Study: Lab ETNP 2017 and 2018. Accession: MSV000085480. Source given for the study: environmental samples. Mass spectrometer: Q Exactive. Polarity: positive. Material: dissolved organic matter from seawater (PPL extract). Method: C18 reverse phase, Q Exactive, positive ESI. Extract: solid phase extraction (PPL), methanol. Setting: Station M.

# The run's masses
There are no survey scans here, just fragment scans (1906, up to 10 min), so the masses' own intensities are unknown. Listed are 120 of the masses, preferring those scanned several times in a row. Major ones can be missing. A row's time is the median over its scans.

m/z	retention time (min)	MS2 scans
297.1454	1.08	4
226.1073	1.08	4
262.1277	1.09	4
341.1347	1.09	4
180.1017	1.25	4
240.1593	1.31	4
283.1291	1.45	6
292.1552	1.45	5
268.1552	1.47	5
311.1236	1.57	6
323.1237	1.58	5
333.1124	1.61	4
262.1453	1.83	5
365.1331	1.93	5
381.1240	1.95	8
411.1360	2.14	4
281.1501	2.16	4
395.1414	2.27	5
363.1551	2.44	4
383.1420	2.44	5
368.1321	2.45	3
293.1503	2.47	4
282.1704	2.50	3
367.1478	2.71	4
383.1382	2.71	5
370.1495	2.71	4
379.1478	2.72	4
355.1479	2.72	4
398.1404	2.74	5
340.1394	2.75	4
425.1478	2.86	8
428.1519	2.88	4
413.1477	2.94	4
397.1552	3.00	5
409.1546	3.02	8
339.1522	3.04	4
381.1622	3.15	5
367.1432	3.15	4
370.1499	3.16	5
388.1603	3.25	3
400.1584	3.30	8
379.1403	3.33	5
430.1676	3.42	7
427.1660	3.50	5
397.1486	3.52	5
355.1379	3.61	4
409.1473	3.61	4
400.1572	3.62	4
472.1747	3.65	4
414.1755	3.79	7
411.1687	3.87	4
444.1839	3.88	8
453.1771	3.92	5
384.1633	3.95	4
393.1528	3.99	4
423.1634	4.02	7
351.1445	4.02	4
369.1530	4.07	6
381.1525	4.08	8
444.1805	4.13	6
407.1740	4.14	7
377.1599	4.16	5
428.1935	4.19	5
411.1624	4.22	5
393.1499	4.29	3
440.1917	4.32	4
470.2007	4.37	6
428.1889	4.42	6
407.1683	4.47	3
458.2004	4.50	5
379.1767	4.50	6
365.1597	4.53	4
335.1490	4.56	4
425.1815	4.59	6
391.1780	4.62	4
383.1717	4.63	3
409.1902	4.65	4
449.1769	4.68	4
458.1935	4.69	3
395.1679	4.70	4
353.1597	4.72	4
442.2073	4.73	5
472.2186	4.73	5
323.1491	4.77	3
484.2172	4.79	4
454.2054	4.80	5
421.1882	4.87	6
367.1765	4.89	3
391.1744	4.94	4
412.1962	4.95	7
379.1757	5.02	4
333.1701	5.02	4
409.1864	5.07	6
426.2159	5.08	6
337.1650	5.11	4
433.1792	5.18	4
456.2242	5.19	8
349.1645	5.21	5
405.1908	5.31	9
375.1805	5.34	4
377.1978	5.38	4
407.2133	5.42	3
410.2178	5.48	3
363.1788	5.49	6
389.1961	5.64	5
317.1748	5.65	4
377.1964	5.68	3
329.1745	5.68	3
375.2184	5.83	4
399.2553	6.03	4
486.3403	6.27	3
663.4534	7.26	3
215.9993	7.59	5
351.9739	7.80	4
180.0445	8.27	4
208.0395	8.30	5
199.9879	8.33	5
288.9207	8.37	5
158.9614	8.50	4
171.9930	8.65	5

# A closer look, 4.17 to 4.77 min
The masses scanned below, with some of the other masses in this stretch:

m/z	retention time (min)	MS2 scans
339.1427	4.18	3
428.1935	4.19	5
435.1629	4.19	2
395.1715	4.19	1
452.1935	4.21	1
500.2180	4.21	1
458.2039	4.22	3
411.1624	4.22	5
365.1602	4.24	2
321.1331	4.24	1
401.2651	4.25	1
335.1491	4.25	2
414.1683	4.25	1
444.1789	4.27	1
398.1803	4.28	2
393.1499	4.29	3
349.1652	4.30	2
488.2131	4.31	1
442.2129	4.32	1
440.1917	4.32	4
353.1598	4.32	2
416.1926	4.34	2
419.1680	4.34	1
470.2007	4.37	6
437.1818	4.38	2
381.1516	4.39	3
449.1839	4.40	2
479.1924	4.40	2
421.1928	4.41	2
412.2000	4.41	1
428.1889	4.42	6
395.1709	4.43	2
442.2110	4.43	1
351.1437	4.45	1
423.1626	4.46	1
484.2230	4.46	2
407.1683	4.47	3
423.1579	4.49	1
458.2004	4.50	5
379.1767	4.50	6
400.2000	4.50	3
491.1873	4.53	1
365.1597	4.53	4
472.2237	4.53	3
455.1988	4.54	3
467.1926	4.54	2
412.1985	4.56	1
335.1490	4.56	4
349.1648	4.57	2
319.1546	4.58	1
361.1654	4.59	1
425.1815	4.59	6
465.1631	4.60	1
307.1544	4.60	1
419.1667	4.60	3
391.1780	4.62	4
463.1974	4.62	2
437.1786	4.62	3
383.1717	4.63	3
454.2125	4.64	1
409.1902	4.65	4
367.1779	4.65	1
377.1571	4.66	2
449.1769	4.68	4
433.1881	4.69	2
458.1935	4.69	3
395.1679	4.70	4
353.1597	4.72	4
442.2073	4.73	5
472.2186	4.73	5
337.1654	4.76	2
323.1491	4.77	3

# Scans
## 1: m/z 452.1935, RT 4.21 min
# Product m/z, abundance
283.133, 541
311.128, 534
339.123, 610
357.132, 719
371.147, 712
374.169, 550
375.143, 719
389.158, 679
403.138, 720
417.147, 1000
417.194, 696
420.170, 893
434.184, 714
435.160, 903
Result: Ion formula probably C22H30NO9+. Another ion of the same compound would help confirm this.

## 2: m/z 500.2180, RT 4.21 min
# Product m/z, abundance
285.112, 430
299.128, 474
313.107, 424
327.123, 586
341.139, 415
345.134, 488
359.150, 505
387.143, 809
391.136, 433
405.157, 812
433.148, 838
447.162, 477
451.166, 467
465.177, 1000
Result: No annotation.

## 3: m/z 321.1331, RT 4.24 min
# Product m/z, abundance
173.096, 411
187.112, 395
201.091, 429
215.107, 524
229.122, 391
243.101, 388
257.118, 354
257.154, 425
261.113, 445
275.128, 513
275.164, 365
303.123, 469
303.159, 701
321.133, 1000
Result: Ion formula C17H21O6+; adduct and structure open.
Peak assignments: 173.096: C12H13O+ | 187.112: C13H15O+ | 201.091: C13H13O2+ | 215.107: C14H15O2+ | 229.122: C15H17O2+ loss of C2H4O4 | 243.101: C15H15O3+ loss of C2H6O3 | 257.118: C16H17O3+ loss of CH2O2 + H2O | 261.113: C15H17O4+ loss of C2H4O2 | 275.128: C16H19O4+ loss of CH2O2 | 303.123: C17H19O5+ loss of H2O | 321.133: C17H21O6+ (precursor)

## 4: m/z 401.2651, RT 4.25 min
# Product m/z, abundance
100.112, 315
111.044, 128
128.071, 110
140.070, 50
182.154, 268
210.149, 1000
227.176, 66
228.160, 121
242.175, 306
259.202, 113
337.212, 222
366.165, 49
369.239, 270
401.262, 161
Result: Likely formula C20H36N2O6 ([M+H]+, ion C20H37N2O6+). Class: Fatty Acyls.
Peak assignments: 100.112: C6H14N+ | 111.044: C6H7O2+ | 128.071: C6H10NO2+ | 140.070: C7H10NO2+ | 182.154: C11H20NO+ | 210.149: C12H20NO2+ | 227.176: C12H23N2O2+ | 228.160: C12H22NO3+ | 242.175: C13H24NO3+ | 259.202: C13H27N2O3+ | 337.212: C18H29N2O4+ | 369.239: C19H33N2O5+ loss of CH4O | 401.262: C20H37N2O6+ (precursor)
Possible structures for C20H36N2O6 [M+H]+ (probability): COC(=O)CCCCC(=O)NCCCCCCNC(=O)CCCCC(=O)OC (0.24) | O=C(O)CCCCCC(=O)NCCCCCCNC(=O)CCCCCC(=O)O (0.03) | not listed (0.73)

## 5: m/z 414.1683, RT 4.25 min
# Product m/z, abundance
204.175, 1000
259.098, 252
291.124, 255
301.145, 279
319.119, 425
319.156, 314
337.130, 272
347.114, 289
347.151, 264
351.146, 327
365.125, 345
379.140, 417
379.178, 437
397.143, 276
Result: Reads as metal adduct ion.

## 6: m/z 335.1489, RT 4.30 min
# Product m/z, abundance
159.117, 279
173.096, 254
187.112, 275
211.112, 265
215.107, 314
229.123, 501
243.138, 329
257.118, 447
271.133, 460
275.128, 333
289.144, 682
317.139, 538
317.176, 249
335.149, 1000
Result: Ion formula C18H23O6+; adduct and structure open.
Peak assignments: 159.117: C12H15+ | 173.096: C12H13O+ | 187.112: C13H15O+ | 211.112: C15H15O+ | 215.107: C14H15O2+ | 229.123: C15H17O2+ | 243.138: C16H19O2+ loss of C2H4O4 | 257.118: C16H17O3+ loss of C2H6O3 | 271.133: C17H19O3+ loss of CH2O2 + H2O | 275.128: C16H19O4+ loss of C2H4O2 | 289.144: C17H21O4+ loss of CH2O2 | 317.139: C18H21O5+ loss of H2O | 335.149: C18H23O6+ (precursor)

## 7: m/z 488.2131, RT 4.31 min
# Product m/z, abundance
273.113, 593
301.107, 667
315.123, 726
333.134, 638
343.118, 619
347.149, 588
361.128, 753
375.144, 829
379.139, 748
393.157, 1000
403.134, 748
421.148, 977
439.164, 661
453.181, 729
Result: Ion formula probably C22H34NO11+.
Peak assignments: 343.118: C19H19O6+ | 347.149: C19H23O6+ | 361.128: C19H21O7+ | 375.144: C20H23O7+ | 379.139: C19H23O8+ | 421.148: C21H25O9+

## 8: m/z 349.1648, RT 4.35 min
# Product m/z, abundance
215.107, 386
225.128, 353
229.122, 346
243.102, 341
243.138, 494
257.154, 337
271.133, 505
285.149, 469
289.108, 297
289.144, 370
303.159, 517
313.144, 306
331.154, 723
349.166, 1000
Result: Ion formula C19H25O6+; adduct and structure open.
Peak assignments: 215.107: C14H15O2+ | 225.128: C16H17O+ | 229.122: C15H17O2+ | 243.102: C15H15O3+ | 243.138: C16H19O2+ | 257.154: C17H21O2+ loss of C2H4O4 | 271.133: C17H19O3+ loss of C2H6O3 | 285.149: C18H21O3+ loss of CH2O2 + H2O | 289.108: C16H17O5+ loss of C3H8O | 289.144: C17H21O4+ loss of C2H4O2 | 303.159: C18H23O4+ loss of CH2O2 | 313.144: C19H21O4+ loss of 2 H2O | 331.154: C19H23O5+ loss of H2O | 349.166: C19H25O6+ (precursor)

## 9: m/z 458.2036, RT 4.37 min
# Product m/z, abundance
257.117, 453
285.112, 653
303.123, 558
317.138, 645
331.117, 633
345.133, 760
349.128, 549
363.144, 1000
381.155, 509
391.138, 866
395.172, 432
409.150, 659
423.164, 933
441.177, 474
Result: Likely formula C21H28O10 ([M+NH4]+, ion C21H32NO10+).
Peak assignments: 317.138: C18H21O5+ | 331.117: C18H19O6+ | 345.133: C19H21O6+ | 349.128: C18H21O7+ | 363.144: C19H23O7+ | 381.155: C19H25O8+ loss of C2H7NO2 | 391.138: C20H23O8+ | 395.172: C20H27O8+ loss of CH5NO2 | 409.150: C20H25O9+ | 423.164: C21H27O9+ loss of H2O + NH3 | 441.177: C21H29O10+ loss of NH3

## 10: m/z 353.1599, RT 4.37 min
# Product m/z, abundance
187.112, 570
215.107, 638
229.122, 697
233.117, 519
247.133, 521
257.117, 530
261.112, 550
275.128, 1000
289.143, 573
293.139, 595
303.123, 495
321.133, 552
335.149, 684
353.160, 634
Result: Ion formula C18H25O7+; adduct and structure open.
Peak assignments: 187.112: C13H15O+ | 215.107: C14H15O2+ | 229.122: C15H17O2+ | 233.117: C14H17O3+ | 247.133: C15H19O3+ | 257.117: C16H17O3+ | 261.112: C15H17O4+ loss of C3H8O3 | 275.128: C16H19O4+ loss of C2H6O3 | 289.143: C17H21O4+ loss of CH2O2 + H2O | 293.139: C16H21O5+ loss of C2H4O2 | 303.123: C17H19O5+ | 321.133: C17H21O6+ loss of CH4O | 335.149: C18H23O6+ loss of H2O | 353.160: C18H25O7+ (precursor)

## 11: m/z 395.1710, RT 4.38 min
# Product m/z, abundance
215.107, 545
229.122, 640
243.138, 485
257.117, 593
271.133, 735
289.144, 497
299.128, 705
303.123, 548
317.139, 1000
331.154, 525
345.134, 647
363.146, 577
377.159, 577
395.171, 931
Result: Likely formula C20H26O8 ([M+H]+, ion C20H27O8+).
Peak assignments: 215.107: C14H15O2+ | 229.122: C15H17O2+ | 243.138: C16H19O2+ | 257.117: C16H17O3+ | 271.133: C17H19O3+ | 289.144: C17H21O4+ | 299.128: C18H19O4+ | 303.123: C17H19O5+ loss of C3H8O3 | 317.139: C18H21O5+ loss of C2H6O3 | 331.154: C19H23O5+ loss of CH2O2 + H2O | 345.134: C19H21O6+ | 363.146: C19H23O7+ loss of CH4O | 377.159: C20H25O7+ loss of H2O | 395.171: C20H27O8+ (precursor)

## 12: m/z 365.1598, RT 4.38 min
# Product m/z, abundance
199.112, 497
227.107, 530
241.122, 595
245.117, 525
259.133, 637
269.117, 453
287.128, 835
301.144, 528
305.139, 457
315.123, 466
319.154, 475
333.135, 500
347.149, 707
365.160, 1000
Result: Ion formula C19H25O7+; adduct and structure open.
Peak assignments: 199.112: C14H15O+ | 227.107: C15H15O2+ | 241.122: C16H17O2+ | 245.117: C15H17O3+ | 259.133: C16H19O3+ | 269.117: C17H17O3+ | 287.128: C17H19O4+ loss of C2H6O3 | 301.144: C18H21O4+ loss of CH2O2 + H2O | 305.139: C17H21O5+ loss of C2H4O2 | 315.123: C18H19O5+ | 319.154: C18H23O5+ loss of CH2O2 | 333.135: C18H21O6+ loss of CH4O | 347.149: C19H23O6+ loss of H2O | 365.160: C19H25O7+ (precursor)

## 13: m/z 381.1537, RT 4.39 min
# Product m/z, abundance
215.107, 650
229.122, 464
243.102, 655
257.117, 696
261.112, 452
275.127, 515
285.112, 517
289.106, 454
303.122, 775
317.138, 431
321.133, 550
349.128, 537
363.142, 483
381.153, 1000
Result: Ion formula C19H25O8+; adduct and structure open.
Peak assignments: 215.107: C14H15O2+ | 229.122: C15H17O2+ | 243.102: C15H15O3+ | 257.117: C16H17O3+ | 261.112: C15H17O4+ | 275.127: C16H19O4+ | 285.112: C17H17O4+ | 289.106: C16H17O5+ loss of C3H8O3 | 303.122: C17H19O5+ loss of C2H6O3 | 317.138: C18H21O5+ loss of CH2O2 + H2O | 321.133: C17H21O6+ loss of C2H4O2 | 349.128: C18H21O7+ loss of CH4O | 363.142: C19H23O7+ loss of H2O | 381.153: C19H25O8+ (precursor)

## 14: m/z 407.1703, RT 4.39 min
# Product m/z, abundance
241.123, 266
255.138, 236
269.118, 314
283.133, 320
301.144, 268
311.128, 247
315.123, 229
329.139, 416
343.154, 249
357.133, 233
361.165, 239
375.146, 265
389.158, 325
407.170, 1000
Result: Ion formula C21H27O8+; adduct and structure open.
Peak assignments: 241.123: C16H17O2+ | 255.138: C17H19O2+ | 269.118: C17H17O3+ | 283.133: C18H19O3+ | 301.144: C18H21O4+ | 311.128: C19H19O4+ | 315.123: C18H19O5+ loss of C3H8O3 | 329.139: C19H21O5+ loss of C2H6O3 | 343.154: C20H23O5+ loss of CH2O2 + H2O | 357.133: C20H21O6+ | 361.165: C20H25O6+ loss of CH2O2 | 389.158: C21H25O7+ loss of H2O | 407.170: C21H27O8+ (precursor)

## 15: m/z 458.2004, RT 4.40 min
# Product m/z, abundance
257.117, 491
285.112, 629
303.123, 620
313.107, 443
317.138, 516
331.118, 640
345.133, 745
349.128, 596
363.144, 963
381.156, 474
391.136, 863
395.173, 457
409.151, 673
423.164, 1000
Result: Likely formula C21H28O10 ([M+NH4]+, ion C21H32NO10+).
Peak assignments: 313.107: C18H17O5+ | 317.138: C18H21O5+ | 331.118: C18H19O6+ | 345.133: C19H21O6+ | 349.128: C18H21O7+ | 363.144: C19H23O7+ | 381.156: C19H25O8+ loss of C2H7NO2 | 409.151: C20H25O9+ | 423.164: C21H27O9+ loss of H2O + NH3

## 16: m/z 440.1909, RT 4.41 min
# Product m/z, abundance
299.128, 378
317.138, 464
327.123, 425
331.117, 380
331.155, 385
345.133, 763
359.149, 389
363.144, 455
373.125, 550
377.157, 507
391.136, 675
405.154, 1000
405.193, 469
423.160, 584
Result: Ion formula C21H30NO9+; adduct and structure open.
Peak assignments: 299.128: C18H19O4+ | 317.138: C18H21O5+ | 327.123: C19H19O5+ | 331.117: C18H19O6+ | 331.155: C19H23O5+ | 345.133: C19H21O6+ | 359.149: C20H23O6+ | 363.144: C19H23O7+ loss of C2H7NO2 | 405.154: C21H25O8+ loss of H2O + NH3

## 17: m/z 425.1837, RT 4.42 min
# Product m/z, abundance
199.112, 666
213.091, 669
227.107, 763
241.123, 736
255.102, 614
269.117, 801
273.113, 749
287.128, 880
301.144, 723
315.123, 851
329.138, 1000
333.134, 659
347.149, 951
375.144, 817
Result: Likely formula C21H28O9 ([M+H]+, ion C21H29O9+).
Peak assignments: 199.112: C14H15O+ | 213.091: C14H13O2+ | 227.107: C15H15O2+ | 241.123: C16H17O2+ | 273.113: C16H17O4+ | 287.128: C17H19O4+ | 301.144: C18H21O4+ | 315.123: C18H19O5+ | 329.138: C19H21O5+ | 333.134: C18H21O6+ loss of C3H8O3 | 347.149: C19H23O6+ loss of C2H6O3 | 375.144: C20H23O7+

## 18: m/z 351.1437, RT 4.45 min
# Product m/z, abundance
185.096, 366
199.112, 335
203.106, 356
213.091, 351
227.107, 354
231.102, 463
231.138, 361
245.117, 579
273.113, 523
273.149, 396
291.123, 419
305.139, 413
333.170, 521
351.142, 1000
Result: Ion formula C18H23O7+; adduct and structure open.
Peak assignments: 185.096: C13H13O+ | 199.112: C14H15O+ | 203.106: C13H15O2+ | 213.091: C14H13O2+ | 227.107: C15H15O2+ | 231.102: C14H15O3+ | 231.138: C15H19O2+ | 245.117: C15H17O3+ | 273.113: C16H17O4+ loss of C2H6O3 | 273.149: C17H21O3+ loss of CH2O4 | 291.123: C16H19O5+ loss of C2H4O2 | 305.139: C17H21O5+ loss of CH2O2 | 351.142: C18H23O7+ (precursor)

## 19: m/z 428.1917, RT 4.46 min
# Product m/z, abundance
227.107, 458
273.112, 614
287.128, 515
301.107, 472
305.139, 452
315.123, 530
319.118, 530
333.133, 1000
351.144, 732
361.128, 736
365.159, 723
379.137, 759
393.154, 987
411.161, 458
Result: Likely formula C20H26O9 ([M+NH4]+, ion C20H30NO9+).
Peak assignments: 227.107: C15H15O2+ | 287.128: C17H19O4+ | 301.107: C17H17O5+ | 305.139: C17H21O5+ | 315.123: C18H19O5+ | 319.118: C17H19O6+ | 333.133: C18H21O6+ | 351.144: C18H23O7+ loss of C2H7NO2 | 361.128: C19H21O7+ | 365.159: C19H25O7+ loss of CH5NO2 | 379.137: C19H23O8+ | 393.154: C20H25O8+ loss of H2O + NH3

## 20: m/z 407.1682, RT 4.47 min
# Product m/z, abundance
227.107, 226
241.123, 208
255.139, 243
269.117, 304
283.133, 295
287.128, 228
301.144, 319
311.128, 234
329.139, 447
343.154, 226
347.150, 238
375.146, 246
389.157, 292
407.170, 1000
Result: Likely formula C21H26O8 ([M+H]+, ion C21H27O8+).
Peak assignments: 227.107: C15H15O2+ | 241.123: C16H17O2+ | 255.139: C17H19O2+ | 269.117: C17H17O3+ | 283.133: C18H19O3+ | 287.128: C17H19O4+ | 301.144: C18H21O4+ | 311.128: C19H19O4+ | 329.139: C19H21O5+ loss of C2H6O3 | 343.154: C20H23O5+ loss of CH2O2 + H2O | 347.150: C19H23O6+ loss of C2H4O2 | 375.146: C20H23O7+ loss of CH4O | 407.170: C21H27O8+ (precursor)

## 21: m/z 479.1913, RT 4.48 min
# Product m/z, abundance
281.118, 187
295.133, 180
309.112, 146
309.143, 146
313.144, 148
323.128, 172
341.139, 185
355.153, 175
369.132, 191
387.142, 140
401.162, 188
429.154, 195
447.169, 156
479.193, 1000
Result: Ion formula C24H31O10+; adduct and structure open.
Peak assignments: 281.118: C18H17O3+ | 295.133: C19H19O3+ | 313.144: C19H21O4+ | 341.139: C20H21O5+ | 355.153: C21H23O5+ | 387.142: C21H23O7+ loss of C3H8O3 | 401.162: C22H25O7+ loss of C2H6O3 | 429.154: C23H25O8+ | 479.193: C24H31O10+ (precursor)

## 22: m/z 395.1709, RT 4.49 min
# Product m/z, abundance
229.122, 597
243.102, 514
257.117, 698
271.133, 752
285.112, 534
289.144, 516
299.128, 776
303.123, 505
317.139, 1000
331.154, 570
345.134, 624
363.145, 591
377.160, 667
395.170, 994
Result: Likely formula C20H26O8 ([M+H]+, ion C20H27O8+).
Peak assignments: 229.122: C15H17O2+ | 243.102: C15H15O3+ | 257.117: C16H17O3+ | 271.133: C17H19O3+ | 285.112: C17H17O4+ | 289.144: C17H21O4+ | 299.128: C18H19O4+ | 303.123: C17H19O5+ loss of C3H8O3 | 317.139: C18H21O5+ loss of C2H6O3 | 331.154: C19H23O5+ loss of CH2O2 + H2O | 345.134: C19H21O6+ | 363.145: C19H23O7+ loss of CH4O | 377.160: C20H25O7+ loss of H2O | 395.170: C20H27O8+ (precursor)

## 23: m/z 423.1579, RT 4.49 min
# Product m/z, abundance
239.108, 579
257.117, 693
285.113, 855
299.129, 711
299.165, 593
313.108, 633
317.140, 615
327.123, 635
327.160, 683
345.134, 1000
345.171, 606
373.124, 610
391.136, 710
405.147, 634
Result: Probably not a sample metabolite as such: calcium adduct ion, CaC16H33NO7S+.

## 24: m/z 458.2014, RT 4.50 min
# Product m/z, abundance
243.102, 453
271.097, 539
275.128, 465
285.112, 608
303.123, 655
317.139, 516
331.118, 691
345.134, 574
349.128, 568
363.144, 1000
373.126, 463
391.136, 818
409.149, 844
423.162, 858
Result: Likely formula C21H28O10 ([M+NH4]+, ion C21H32NO10+).
Peak assignments: 243.102: C15H15O3+ | 275.128: C16H19O4+ | 317.139: C18H21O5+ | 331.118: C18H19O6+ | 345.134: C19H21O6+ | 349.128: C18H21O7+ | 363.144: C19H23O7+ | 409.149: C20H25O9+

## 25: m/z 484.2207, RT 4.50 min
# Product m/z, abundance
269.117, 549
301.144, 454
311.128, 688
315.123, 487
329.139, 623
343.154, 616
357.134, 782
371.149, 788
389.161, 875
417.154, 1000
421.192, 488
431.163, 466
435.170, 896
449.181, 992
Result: Ion formula C23H34NO10+; adduct and structure open.
Peak assignments: 301.144: C18H21O4+ | 343.154: C20H23O5+ | 357.134: C20H21O6+ | 371.149: C21H23O6+ | 389.161: C21H25O7+ | 417.154: C22H25O8+ | 449.181: C23H29O9+ loss of H2O + NH3

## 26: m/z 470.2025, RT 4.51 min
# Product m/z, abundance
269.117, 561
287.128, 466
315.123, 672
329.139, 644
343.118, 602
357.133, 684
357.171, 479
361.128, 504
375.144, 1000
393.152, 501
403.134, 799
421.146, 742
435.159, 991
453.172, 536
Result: Ion formula C22H32NO10+; adduct and structure open.
Peak assignments: 287.128: C17H19O4+ | 329.139: C19H21O5+ | 343.118: C19H19O6+ | 357.133: C20H21O6+ | 357.171: C21H25O5+ | 361.128: C19H21O7+ | 375.144: C20H23O7+

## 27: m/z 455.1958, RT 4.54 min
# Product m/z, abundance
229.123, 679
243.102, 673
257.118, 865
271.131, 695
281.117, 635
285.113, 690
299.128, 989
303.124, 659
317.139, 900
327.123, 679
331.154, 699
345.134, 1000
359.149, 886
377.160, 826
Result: Probably not a sample metabolite as such: calcium adduct ion, CaC16H37N3O7S+.

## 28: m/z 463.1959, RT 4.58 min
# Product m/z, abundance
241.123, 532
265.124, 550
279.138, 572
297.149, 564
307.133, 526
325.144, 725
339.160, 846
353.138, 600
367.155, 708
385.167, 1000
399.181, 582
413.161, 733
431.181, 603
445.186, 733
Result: Ion formula C24H31O9+; adduct and structure open.
Peak assignments: 241.123: C16H17O2+ | 265.124: C18H17O2+ | 279.138: C19H19O2+ | 297.149: C19H21O3+ | 325.144: C20H21O4+ | 339.160: C21H23O4+ | 353.138: C21H21O5+ | 367.155: C22H23O5+ | 385.167: C22H25O6+ loss of C2H6O3 | 399.181: C23H27O6+ loss of CH2O2 + H2O | 413.161: C23H25O7+ | 445.186: C24H29O8+ loss of H2O

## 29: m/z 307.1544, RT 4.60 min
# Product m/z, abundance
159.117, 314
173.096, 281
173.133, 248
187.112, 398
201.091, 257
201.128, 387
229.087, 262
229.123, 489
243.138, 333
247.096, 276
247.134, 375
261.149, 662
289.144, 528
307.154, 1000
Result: Ion formula C17H23O5+; adduct and structure open.
Peak assignments: 159.117: C12H15+ | 173.096: C12H13O+ | 173.133: C13H17+ | 187.112: C13H15O+ | 201.091: C13H13O2+ | 201.128: C14H17O+ | 229.087: C14H13O3+ | 229.123: C15H17O2+ loss of C2H6O3 | 243.138: C16H19O2+ loss of CH2O2 + H2O | 247.096: C14H15O4+ loss of C3H8O | 247.134: C15H19O3+ loss of C2H4O2 | 261.149: C16H21O3+ loss of CH2O2 | 289.144: C17H21O4+ loss of H2O | 307.154: C17H23O5+ (precursor)

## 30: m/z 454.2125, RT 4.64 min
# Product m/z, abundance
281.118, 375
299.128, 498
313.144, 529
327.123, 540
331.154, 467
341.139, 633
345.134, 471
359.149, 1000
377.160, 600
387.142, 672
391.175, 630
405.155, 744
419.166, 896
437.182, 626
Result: Probably not a sample metabolite as such: calcium adduct ion, CaC18H39N2O6Cl+.

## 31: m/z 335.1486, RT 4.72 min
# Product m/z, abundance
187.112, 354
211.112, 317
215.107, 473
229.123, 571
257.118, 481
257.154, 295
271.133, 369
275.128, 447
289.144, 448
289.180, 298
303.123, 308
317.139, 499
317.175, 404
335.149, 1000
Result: Ion formula C18H23O6+; adduct and structure open.
Peak assignments: 187.112: C13H15O+ | 211.112: C15H15O+ | 215.107: C14H15O2+ | 229.123: C15H17O2+ | 257.118: C16H17O3+ loss of C2H6O3 | 257.154: C17H21O2+ loss of CH2O4 | 271.133: C17H19O3+ loss of CH2O2 + H2O | 275.128: C16H19O4+ loss of C2H4O2 | 289.144: C17H21O4+ loss of CH2O2 | 303.123: C17H19O5+ loss of CH4O | 317.139: C18H21O5+ loss of H2O | 335.149: C18H23O6+ (precursor)

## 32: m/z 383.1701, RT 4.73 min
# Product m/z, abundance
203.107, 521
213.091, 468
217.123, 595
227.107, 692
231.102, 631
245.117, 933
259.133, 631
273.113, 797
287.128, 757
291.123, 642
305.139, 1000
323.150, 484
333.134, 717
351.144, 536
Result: Likely formula C19H26O8 ([M+H]+, ion C19H27O8+).
Peak assignments: 203.107: C13H15O2+ | 217.123: C14H17O2+ | 231.102: C14H15O3+ | 245.117: C15H17O3+ | 259.133: C16H19O3+ | 273.113: C16H17O4+ | 287.128: C17H19O4+ | 291.123: C16H19O5+ loss of C3H8O3 | 305.139: C17H21O5+ loss of C2H6O3 | 323.150: C17H23O6+ loss of C2H4O2 | 333.134: C18H21O6+ | 351.144: C18H23O7+ loss of CH4O

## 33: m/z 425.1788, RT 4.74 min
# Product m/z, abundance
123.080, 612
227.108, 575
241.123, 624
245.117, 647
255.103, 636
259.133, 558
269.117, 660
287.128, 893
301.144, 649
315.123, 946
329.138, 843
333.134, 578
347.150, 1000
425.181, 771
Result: Likely formula C21H28O9 ([M+H]+, ion C21H29O9+).
Peak assignments: 123.080: C8H11O+ | 241.123: C16H17O2+ | 245.117: C15H17O3+ | 259.133: C16H19O3+ | 287.128: C17H19O4+ | 301.144: C18H21O4+ | 315.123: C18H19O5+ | 329.138: C19H21O5+ | 333.134: C18H21O6+ loss of C3H8O3 | 347.150: C19H23O6+ loss of C2H6O3 | 425.181: C21H29O9+ (precursor)

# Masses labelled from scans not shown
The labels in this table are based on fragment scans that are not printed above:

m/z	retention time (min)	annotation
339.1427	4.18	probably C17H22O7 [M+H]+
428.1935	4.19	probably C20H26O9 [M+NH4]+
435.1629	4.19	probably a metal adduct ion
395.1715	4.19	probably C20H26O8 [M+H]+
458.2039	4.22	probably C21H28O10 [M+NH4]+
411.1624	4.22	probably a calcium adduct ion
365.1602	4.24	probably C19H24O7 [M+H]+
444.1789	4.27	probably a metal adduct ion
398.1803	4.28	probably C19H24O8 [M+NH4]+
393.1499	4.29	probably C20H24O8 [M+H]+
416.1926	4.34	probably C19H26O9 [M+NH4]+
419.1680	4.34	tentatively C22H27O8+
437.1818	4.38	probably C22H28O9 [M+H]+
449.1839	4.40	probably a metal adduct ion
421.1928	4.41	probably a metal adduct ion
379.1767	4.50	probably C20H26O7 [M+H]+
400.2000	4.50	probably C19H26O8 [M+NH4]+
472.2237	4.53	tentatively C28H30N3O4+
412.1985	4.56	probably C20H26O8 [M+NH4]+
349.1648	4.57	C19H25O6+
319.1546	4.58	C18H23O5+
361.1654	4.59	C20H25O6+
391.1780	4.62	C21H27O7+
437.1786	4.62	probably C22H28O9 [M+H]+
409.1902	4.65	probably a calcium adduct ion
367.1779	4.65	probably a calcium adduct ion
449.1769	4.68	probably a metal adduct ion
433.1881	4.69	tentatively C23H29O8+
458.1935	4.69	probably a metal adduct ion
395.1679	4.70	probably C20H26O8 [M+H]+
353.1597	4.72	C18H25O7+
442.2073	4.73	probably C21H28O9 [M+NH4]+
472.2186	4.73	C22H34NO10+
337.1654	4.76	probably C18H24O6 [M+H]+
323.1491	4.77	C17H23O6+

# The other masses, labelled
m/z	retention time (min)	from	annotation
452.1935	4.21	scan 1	tentatively C22H30NO9+
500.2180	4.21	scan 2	not assigned
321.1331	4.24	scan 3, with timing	probably [M+H-H2O]+ of the molecule that gives 339.1427 (C17H22O7)
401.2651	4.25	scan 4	probably C20H36N2O6 [M+H]+
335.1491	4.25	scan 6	C18H23O6+
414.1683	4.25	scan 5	probably a metal adduct ion
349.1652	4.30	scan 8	C19H25O6+
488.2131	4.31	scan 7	tentatively C22H34NO11+
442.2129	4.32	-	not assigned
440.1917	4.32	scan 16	C21H30NO9+
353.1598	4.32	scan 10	C18H25O7+
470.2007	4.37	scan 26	C22H32NO10+
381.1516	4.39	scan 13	C19H25O8+
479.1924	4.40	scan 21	C24H31O10+
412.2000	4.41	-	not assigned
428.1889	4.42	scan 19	probably C20H26O9 [M+NH4]+
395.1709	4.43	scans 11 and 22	probably C20H26O8 [M+H]+
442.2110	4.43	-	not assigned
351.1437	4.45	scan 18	C18H23O7+
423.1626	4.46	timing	probably [M+H-H2O]+ of the molecule that gives 458.2004 (C21H28O10)
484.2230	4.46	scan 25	C23H34NO10+
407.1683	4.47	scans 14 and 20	probably C21H26O8 [M+H]+
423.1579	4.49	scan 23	probably a calcium adduct ion
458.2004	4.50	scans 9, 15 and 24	probably C21H28O10 [M+NH4]+
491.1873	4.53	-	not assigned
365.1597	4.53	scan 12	C19H25O7+
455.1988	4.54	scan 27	probably a calcium adduct ion
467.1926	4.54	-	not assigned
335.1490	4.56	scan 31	C18H23O6+
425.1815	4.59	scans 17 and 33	probably C21H28O9 [M+H]+
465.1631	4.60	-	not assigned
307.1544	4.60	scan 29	C17H23O5+
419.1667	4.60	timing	probably [M+H-H2O]+ of the molecule that gives 437.1786 (C22H28O9)
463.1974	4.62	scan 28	C24H31O9+
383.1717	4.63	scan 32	probably C19H26O8 [M+H]+
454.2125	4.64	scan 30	probably a calcium adduct ion
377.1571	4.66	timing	probably [M+H-H2O]+ of the molecule that gives 395.1679 (C20H26O8)

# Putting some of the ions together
- At 4.18 min, 2 masses probably come from one molecule, C17H22O7: 339.1427 [M+H]+ and 321.1331 [M+H-H2O]+.
- At 4.50 min, 2 masses probably come from one molecule, C21H28O10: 458.2004 [M+NH4]+ and 423.1626 [M+H-H2O]+.
- At 4.62 min, 2 masses probably come from one molecule, C22H28O9: 437.1786 [M+H]+ and 419.1667 [M+H-H2O]+.
- At 4.70 min, 2 masses probably come from one molecule, C20H26O8: 395.1679 [M+H]+ and 377.1571 [M+H-H2O]+.